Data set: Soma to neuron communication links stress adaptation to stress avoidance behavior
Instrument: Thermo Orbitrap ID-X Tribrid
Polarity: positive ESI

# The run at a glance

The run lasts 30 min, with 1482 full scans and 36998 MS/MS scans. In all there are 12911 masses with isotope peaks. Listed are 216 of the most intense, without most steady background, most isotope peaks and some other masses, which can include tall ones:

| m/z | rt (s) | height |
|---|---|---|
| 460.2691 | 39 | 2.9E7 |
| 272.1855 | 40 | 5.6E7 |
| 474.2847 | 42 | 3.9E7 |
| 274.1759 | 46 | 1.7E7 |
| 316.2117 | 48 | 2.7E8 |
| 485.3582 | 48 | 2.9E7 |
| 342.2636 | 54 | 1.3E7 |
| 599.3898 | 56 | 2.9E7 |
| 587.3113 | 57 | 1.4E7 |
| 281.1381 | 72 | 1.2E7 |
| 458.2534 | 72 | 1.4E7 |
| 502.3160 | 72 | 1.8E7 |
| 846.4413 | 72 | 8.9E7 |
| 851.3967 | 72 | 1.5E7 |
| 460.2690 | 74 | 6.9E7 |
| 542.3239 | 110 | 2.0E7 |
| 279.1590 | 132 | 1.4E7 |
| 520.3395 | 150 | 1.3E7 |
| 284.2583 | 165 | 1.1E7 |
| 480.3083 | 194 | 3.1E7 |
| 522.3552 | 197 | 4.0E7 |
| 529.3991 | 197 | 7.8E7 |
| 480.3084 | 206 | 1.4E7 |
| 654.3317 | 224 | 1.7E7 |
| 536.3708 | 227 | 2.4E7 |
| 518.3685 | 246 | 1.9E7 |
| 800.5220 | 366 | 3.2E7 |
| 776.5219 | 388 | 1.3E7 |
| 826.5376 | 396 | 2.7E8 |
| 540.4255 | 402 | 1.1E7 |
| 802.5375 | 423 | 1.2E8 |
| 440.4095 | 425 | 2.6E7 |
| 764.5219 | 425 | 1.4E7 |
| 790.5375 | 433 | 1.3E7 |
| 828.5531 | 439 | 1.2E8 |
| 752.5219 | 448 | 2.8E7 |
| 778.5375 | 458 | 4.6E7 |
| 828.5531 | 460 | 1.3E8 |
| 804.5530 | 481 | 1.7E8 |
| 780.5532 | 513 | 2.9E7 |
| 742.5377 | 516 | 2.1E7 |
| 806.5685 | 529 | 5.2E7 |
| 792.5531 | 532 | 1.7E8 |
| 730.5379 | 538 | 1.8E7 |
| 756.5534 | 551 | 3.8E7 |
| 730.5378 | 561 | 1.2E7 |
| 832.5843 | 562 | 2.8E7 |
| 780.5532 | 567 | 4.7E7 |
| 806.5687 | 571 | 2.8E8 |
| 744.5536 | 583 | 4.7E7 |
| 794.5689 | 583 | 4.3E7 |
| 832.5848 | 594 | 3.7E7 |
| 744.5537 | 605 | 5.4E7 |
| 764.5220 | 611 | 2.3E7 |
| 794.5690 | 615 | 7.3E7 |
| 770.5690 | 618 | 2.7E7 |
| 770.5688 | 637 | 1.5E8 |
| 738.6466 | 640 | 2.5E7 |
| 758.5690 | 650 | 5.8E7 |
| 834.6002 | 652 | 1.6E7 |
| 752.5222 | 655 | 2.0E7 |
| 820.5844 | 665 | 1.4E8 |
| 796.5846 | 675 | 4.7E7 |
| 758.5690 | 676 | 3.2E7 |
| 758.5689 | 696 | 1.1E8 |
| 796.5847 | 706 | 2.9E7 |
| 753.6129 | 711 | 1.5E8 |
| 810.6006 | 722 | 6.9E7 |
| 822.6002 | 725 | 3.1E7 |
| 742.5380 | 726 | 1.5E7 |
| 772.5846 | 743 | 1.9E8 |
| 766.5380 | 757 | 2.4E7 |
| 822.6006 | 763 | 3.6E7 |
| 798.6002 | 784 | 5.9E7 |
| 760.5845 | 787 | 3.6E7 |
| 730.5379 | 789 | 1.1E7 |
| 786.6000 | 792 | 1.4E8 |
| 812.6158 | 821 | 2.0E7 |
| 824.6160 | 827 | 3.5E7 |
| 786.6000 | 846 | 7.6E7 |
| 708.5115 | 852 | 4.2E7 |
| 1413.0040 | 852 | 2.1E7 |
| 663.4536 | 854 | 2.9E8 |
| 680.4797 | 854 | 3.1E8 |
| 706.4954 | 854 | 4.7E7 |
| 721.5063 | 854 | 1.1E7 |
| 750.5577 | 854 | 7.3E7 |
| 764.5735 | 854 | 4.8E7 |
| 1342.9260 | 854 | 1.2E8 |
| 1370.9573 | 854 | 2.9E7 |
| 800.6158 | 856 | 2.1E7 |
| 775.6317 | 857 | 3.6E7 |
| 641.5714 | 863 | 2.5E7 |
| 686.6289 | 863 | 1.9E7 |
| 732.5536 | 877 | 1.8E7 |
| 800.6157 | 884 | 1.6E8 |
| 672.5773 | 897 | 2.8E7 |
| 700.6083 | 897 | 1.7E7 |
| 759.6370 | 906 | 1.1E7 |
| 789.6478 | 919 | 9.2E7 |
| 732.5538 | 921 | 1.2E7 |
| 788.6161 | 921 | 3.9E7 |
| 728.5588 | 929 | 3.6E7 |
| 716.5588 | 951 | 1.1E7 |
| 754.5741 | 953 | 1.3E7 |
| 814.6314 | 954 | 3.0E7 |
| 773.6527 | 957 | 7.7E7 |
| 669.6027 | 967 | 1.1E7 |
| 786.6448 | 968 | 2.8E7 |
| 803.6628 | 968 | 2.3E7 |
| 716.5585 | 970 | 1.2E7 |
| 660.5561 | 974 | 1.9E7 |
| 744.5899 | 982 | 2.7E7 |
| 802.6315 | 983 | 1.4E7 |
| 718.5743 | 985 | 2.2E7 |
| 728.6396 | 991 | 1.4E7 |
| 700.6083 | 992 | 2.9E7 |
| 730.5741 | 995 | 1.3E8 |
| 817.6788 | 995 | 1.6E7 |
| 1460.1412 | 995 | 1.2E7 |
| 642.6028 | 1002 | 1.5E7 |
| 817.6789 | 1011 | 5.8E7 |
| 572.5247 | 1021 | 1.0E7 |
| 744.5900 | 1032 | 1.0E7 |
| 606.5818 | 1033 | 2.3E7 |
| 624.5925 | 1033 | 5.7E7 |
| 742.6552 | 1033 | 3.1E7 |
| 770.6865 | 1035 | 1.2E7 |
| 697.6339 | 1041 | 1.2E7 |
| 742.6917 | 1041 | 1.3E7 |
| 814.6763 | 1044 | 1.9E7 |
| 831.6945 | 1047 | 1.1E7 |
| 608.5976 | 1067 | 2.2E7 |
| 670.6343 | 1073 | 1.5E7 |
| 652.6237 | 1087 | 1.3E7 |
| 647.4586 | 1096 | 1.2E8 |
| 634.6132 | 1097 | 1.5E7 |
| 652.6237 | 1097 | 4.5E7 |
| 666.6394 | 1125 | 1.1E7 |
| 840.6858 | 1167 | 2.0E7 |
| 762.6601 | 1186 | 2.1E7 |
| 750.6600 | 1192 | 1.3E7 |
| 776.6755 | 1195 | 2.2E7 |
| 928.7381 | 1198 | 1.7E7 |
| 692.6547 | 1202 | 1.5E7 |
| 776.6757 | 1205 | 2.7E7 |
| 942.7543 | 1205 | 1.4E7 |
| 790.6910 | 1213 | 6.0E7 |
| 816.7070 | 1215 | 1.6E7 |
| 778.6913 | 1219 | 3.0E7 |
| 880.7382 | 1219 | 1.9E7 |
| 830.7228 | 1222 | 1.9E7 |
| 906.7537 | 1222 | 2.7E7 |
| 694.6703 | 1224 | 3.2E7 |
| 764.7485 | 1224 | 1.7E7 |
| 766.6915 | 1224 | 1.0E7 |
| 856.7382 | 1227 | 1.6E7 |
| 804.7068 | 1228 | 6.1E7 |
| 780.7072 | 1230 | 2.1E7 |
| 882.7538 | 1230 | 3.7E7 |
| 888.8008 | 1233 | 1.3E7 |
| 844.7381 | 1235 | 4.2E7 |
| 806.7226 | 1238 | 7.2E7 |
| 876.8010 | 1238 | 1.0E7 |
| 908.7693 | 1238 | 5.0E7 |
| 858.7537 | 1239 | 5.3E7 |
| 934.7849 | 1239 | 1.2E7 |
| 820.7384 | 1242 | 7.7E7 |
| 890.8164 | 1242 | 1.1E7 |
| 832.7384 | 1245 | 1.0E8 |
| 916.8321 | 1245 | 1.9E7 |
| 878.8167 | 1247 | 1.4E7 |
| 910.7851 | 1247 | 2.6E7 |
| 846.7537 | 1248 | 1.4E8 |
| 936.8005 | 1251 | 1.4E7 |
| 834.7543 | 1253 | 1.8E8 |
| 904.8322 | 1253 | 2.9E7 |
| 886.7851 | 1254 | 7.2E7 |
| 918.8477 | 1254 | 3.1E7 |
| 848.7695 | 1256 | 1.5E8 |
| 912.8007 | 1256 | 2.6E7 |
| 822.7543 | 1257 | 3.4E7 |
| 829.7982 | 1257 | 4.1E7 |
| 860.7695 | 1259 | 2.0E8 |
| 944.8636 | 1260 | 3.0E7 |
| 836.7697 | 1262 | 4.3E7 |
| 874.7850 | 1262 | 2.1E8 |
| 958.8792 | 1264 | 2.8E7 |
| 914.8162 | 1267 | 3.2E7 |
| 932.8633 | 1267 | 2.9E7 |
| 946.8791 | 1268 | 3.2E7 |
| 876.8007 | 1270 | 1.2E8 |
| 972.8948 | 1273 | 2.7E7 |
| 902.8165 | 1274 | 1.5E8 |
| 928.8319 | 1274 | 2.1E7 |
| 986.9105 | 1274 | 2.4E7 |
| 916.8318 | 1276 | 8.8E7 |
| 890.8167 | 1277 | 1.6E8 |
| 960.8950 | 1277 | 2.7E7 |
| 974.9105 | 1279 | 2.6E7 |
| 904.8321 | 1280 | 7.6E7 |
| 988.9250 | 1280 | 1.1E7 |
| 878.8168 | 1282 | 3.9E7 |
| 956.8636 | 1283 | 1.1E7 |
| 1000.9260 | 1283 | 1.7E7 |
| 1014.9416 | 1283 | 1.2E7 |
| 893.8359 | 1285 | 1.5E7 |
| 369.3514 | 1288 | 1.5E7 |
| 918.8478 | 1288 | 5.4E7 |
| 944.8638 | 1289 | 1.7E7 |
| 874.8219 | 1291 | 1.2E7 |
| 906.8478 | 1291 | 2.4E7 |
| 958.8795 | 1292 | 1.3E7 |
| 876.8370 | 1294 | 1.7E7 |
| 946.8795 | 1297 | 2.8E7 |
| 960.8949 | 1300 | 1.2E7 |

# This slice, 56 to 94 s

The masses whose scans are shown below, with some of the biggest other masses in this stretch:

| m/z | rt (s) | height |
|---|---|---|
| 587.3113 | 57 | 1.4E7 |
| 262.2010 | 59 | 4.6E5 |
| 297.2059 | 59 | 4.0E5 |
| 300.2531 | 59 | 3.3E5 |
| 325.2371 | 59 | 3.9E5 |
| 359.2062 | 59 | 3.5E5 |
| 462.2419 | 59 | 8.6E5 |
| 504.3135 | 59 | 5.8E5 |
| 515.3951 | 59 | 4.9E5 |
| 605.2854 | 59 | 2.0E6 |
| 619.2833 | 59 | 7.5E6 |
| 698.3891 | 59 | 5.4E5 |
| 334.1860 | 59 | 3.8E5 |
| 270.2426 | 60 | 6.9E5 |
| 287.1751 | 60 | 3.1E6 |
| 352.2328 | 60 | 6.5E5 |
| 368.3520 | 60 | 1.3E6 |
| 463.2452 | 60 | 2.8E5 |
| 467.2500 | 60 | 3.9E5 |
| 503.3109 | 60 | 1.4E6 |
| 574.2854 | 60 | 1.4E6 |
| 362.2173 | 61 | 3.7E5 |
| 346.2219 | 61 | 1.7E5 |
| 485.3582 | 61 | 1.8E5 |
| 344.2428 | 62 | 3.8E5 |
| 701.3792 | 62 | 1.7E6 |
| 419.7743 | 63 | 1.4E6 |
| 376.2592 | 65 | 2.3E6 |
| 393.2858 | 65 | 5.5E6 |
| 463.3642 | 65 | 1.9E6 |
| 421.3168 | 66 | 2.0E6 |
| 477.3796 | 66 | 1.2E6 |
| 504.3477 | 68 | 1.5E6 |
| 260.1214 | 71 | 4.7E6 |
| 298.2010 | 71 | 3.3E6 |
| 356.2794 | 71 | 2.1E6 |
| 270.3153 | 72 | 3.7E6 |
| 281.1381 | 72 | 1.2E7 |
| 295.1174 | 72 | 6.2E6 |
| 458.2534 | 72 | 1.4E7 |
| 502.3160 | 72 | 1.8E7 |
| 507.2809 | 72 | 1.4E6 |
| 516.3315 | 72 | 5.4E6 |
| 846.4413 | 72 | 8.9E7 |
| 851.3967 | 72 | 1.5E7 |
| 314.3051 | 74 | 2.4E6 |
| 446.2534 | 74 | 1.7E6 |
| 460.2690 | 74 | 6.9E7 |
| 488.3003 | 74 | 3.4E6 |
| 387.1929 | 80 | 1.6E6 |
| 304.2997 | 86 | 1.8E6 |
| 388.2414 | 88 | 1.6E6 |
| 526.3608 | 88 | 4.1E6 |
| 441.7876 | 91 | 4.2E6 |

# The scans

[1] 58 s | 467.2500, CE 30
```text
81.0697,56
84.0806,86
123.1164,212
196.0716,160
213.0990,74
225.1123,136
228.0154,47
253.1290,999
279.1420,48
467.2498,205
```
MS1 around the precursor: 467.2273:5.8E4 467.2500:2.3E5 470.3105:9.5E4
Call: Fragments with one fitting formula: 123.1164 C9H15+, 84.0806 C5H10N+, 81.0697 C6H9+. Ranked ion formulas (unconfirmed): C22H35N4O7+, score 0.23.

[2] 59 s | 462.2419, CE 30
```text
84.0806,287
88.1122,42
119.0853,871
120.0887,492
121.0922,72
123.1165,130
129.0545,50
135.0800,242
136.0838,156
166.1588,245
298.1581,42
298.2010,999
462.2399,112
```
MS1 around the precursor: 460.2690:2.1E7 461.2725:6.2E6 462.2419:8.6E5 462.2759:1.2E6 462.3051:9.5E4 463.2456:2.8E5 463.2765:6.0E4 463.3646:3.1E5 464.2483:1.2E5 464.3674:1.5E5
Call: Ranked ion formulas (unconfirmed): C24H36N3O4S+, score 0.64. If right, neutral C24H35N3O4S, [M+H]+. Assuming C24H36N3O4S+: fragments: 298.2010 C16H28NO4+, 166.1588 C11H20N+, 135.0800 C9H11O+, 129.0545 C6H9O3+, 123.1165 C9H15+, 119.0853 C9H11+, 88.1122 C5H14N+, 84.0806 C5H10N+. The spectrum may be mixed.

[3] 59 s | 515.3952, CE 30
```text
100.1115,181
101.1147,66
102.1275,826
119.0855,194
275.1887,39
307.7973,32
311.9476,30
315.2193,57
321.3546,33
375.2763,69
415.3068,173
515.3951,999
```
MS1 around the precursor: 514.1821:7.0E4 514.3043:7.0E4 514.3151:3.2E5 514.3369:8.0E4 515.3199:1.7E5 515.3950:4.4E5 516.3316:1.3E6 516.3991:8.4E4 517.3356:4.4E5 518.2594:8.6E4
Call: Ranked ion formulas (unconfirmed): C30H51N4O3+, score 0.71. If right, neutral C30H50N4O3, [M+H]+. Assuming C30H51N4O3+: assigned ions: 415.3068 C24H39N4O2+, 119.0855 C9H11+, 102.1275 C6H16N+, 100.1115 C6H14N+.

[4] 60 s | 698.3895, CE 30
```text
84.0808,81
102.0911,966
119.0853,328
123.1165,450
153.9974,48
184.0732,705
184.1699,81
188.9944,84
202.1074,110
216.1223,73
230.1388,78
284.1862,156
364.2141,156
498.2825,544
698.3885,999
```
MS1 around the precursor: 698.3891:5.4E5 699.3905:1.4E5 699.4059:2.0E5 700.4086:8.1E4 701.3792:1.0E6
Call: Fragments with one fitting formula: 123.1165 C9H15+, 119.0853 C9H11+, 102.0911 C5H12NO+, 84.0808 C5H10N+.

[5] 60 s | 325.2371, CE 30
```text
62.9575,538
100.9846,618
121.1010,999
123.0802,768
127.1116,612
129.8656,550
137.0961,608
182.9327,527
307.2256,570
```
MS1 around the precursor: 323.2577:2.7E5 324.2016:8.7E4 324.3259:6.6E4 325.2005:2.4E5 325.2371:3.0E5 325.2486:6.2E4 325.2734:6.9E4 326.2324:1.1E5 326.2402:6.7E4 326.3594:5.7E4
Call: Ion formula probably C19H33O4+. The spectrum may be mixed.
Peaks: m/z 307.2256 C19H31O3+ (H2O lost); m/z 137.0961 C9H13O+; m/z 127.1116 C8H15O+; m/z 123.0802 C8H11O+; m/z 121.1010 C9H13+
Chance of each structure for C19H32O4 [M+H]+: CCC=CC(CC)CC1(CC)C=C(CC)C(CC(=O)OC)OO1, p=0.12; not listed, p=0.88

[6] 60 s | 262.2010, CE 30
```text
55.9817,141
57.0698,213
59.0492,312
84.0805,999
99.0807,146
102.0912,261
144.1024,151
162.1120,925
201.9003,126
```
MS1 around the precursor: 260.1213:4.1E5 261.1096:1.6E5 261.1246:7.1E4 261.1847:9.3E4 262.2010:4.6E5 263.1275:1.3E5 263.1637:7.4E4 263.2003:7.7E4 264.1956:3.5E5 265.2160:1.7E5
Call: Ion formula probably C13H28NO4+.
Peaks: m/z 162.1120 C7H16NO3+; m/z 144.1024 C7H14NO2+; m/z 102.0912 C5H12NO+; m/z 99.0807 C6H11O+; m/z 84.0805 C5H10N+; m/z 59.0492 C3H7O+; m/z 57.0698 C4H9+

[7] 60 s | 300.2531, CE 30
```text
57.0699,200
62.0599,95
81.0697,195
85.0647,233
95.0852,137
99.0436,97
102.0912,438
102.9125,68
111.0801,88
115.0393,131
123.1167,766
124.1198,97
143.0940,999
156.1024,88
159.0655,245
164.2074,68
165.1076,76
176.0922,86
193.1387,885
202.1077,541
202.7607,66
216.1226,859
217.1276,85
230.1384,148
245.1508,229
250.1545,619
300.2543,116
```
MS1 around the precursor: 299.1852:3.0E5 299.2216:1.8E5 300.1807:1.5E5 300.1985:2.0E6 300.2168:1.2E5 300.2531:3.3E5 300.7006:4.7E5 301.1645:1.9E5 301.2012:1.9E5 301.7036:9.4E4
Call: Ion formula probably C17H34NO3+. This scan alone may not settle the call. Much of the strong signal is not assigned to this ion. The spectrum may be mixed.

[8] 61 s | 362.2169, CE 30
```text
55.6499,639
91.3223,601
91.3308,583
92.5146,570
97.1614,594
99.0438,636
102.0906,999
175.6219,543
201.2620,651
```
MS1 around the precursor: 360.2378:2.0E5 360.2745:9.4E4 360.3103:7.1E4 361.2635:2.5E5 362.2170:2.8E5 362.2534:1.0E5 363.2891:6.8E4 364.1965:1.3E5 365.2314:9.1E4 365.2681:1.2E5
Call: Composition C17H32NO7+; not identified further. This scan alone may not settle the call.

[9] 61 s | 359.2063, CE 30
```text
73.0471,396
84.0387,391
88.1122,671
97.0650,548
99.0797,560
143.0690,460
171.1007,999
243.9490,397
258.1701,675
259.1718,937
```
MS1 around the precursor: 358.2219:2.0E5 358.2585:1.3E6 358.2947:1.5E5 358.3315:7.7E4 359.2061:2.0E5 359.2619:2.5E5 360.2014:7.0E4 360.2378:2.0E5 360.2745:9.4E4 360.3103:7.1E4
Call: Ion formula probably C18H31O7+. Another ion of the same compound would help confirm this. The spectrum may be mixed.

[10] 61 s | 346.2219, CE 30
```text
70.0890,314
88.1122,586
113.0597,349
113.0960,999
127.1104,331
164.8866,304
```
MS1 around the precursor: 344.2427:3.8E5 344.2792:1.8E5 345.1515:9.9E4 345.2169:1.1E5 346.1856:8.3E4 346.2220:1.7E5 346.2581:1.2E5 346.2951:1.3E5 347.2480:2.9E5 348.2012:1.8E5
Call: Composition C17H32NO6+; not identified further. This scan alone may not settle the call. The spectrum may be mixed.
Peaks: m/z 113.0960 C7H13O+; m/z 113.0597 C6H9O2+; m/z 88.1122 C5H14N+

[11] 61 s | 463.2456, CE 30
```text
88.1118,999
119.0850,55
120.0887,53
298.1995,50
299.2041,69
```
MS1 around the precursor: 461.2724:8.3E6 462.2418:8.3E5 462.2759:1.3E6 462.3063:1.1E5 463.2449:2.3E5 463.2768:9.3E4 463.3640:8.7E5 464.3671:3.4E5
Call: Fragments with one fitting formula: 119.0850 C9H11+, 88.1118 C5H14N+. The spectrum may be mixed.

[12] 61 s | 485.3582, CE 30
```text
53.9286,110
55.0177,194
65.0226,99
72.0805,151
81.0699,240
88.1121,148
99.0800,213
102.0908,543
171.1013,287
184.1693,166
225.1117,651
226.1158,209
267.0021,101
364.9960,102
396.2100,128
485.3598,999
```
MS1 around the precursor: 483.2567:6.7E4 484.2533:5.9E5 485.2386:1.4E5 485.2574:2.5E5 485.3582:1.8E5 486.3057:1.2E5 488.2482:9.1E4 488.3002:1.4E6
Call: Ion C26H49N2O6+, likely [M+H]+ of C26H48N2O6; structure open. The spectrum may be mixed.
Peaks: m/z 485.3598 C26H49N2O6+ precursor; m/z 225.1117 C12H17O4+; m/z 184.1693 C11H22NO+; m/z 171.1013 C9H15O3+; m/z 102.0908 C5H12NO+; m/z 99.0800 C6H11O+; m/z 88.1121 C5H14N+; m/z 81.0699 C6H9+; m/z 72.0805 C4H10N+; m/z 65.0226 CH5O3+; m/z 55.0177 C3H3O+
Chance of each structure for C26H48N2O6 [M+H]+: CC1(C)CC(OC(=O)CCC(=O)OC2CC(C)(C)N(CCO)C(C)(C)C2)CC(C)(C)N1CCO, p=0.17; CCON1C(C)(C)CC(OC(=O)CCC(=O)OC2CC(C)(C)N(OCC)C(C)(C)C2)CC1(C)C, p=0.08; not listed, p=0.75

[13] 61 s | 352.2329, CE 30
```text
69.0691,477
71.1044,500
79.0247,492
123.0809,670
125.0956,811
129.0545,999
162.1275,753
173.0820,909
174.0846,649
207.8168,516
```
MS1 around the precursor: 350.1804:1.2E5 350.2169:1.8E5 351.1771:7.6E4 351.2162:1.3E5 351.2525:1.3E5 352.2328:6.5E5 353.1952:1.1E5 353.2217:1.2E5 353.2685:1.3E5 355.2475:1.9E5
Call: Ion formula probably C16H34NO7+. This scan alone may not settle the call.
Peaks: m/z 162.1275 C11H16N+; m/z 129.0545 C6H9O3+; m/z 125.0956 C8H13O+; m/z 123.0809 C8H11O+; m/z 69.0691 C5H9+

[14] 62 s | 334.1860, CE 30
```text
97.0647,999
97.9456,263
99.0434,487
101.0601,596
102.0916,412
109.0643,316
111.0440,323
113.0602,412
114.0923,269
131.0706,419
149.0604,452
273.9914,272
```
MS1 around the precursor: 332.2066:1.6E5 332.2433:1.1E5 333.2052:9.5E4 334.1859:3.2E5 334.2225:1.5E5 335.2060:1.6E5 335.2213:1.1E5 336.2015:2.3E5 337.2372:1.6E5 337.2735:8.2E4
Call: Composition C15H28NO7+; not identified further. This scan alone may not settle the call.
Peaks: m/z 149.0604 C9H9O2+; m/z 131.0706 C6H11O3+; m/z 113.0602 C6H9O2+; m/z 111.0440 C6H7O2+; m/z 109.0643 C7H9O+; m/z 102.0916 C5H12NO+; m/z 101.0601 C5H9O2+; m/z 99.0434 C5H7O2+; m/z 97.0647 C6H9O+

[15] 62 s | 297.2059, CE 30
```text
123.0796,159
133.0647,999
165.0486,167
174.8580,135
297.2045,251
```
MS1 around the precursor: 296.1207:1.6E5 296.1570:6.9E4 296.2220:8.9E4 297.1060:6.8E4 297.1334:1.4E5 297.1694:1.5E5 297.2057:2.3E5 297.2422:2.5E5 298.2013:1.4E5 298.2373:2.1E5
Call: Ion formula probably C17H29O4+. This scan alone may not settle the call. The spectrum may be mixed.
Peaks: m/z 297.2045 C17H29O4+ precursor; m/z 133.0647 C9H9O+; m/z 123.0796 C8H11O+
Chance of each structure for C17H28O4 [M+H]+: 10-Deoxymethynolide, CCC1OC(=O)C(C)C(O)C(C)CC(C)C(=O)C=CC1C, p=0.22; CC1CCC2C(C)C(C)OC3COC4(C)CCC1C32OO4, p=0.07; CCCC1C(=O)C(C(=O)OC)C(C(C)C)C(C(C)C)C1=O, p=0.03; not listed, p=0.68

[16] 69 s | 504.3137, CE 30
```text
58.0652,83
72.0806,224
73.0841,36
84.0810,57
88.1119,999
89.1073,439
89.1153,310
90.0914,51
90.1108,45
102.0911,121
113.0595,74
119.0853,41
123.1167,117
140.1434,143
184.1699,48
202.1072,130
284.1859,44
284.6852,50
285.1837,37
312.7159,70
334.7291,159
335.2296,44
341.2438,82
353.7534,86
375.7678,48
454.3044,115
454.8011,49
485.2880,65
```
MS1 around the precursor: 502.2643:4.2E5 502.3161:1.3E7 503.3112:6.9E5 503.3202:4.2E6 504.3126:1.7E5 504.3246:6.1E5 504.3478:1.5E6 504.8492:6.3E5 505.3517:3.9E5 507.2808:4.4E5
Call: Fragments with one fitting formula: 140.1434 C9H18N+, 123.1167 C9H15+, 113.0595 C6H9O2+, 102.0911 C5H12NO+, 90.0914 C4H12NO+, 89.1073 C4H13N2+, 88.1119 C5H14N+, 84.0810 C5H10N+, 72.0806 C4H10N+, 58.0652 C3H8N+. The spectrum may be mixed.

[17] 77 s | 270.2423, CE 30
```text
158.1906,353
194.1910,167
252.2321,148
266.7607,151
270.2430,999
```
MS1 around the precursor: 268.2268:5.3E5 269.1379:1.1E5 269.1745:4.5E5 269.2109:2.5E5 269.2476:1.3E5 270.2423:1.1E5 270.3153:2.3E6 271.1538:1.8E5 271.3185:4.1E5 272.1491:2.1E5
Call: Composition C16H32NO2+; not identified further.
Peaks: m/z 270.2430 C16H32NO2+ precursor; m/z 252.2321 C16H30NO+ (H2O lost); m/z 158.1906 C10H24N+

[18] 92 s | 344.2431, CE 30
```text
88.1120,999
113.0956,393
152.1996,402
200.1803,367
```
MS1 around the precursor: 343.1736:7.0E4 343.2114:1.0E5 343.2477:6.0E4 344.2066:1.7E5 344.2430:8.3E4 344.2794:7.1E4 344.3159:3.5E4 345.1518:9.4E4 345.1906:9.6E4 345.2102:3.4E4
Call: Composition C18H34NO5+; not identified further.
Peaks: m/z 113.0956 C7H13O+; m/z 88.1120 C5H14N+

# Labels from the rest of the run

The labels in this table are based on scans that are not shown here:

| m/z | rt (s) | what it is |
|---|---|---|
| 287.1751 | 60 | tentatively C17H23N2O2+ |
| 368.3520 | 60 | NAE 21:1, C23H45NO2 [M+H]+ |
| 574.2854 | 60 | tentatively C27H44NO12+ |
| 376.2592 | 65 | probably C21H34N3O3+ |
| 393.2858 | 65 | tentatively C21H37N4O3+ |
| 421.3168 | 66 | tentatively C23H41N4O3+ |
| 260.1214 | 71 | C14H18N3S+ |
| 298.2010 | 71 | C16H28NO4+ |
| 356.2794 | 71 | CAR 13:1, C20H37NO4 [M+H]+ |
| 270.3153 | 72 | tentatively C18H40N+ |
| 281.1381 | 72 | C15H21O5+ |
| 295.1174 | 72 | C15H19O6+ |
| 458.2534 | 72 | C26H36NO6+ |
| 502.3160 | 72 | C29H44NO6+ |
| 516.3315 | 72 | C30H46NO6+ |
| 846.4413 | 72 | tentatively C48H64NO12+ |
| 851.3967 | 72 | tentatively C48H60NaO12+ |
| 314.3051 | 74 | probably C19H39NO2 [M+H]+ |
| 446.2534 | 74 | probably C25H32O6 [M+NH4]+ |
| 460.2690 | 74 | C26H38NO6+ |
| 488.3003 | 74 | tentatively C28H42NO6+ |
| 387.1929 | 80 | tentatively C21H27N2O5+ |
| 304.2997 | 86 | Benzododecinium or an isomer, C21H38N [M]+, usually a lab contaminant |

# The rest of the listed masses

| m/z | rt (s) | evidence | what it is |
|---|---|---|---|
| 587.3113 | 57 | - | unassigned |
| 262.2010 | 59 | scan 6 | tentatively C13H28NO4+ |
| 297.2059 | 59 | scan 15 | tentatively C17H29O4+ (the spectrum may be mixed) |
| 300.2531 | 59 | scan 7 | tentatively C17H34NO3+ (the spectrum may be mixed) |
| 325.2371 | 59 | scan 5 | tentatively C19H33O4+ (the spectrum may be mixed) |
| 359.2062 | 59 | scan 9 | tentatively C18H31O7+ (the spectrum may be mixed) |
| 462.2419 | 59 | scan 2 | unassigned |
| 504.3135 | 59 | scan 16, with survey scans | probably an isotope peak of 503.3109 |
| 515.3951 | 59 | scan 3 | unassigned |
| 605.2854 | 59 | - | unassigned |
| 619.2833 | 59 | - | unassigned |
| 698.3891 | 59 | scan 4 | unassigned |
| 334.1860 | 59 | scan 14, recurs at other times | probably C15H28NO7+ (perhaps background, or a peak's tail) |
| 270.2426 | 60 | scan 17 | C16H32NO2+ |
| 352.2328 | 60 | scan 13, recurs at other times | tentatively C16H34NO7+ (perhaps background, or a peak's tail) |
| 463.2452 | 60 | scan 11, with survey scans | probably an isotope peak of 462.2419 |
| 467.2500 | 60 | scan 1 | unassigned |
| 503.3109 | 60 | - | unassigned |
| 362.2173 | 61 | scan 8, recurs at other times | probably C17H32NO7+ (perhaps background, or a peak's tail) |
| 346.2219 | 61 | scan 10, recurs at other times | probably C17H32NO6+ (the spectrum may be mixed) (perhaps background, or a peak's tail) |
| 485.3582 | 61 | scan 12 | probably C26H48N2O6 [M+H]+ (the spectrum may be mixed) |
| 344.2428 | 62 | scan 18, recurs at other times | C18H34NO5+ (perhaps background, or a peak's tail) |
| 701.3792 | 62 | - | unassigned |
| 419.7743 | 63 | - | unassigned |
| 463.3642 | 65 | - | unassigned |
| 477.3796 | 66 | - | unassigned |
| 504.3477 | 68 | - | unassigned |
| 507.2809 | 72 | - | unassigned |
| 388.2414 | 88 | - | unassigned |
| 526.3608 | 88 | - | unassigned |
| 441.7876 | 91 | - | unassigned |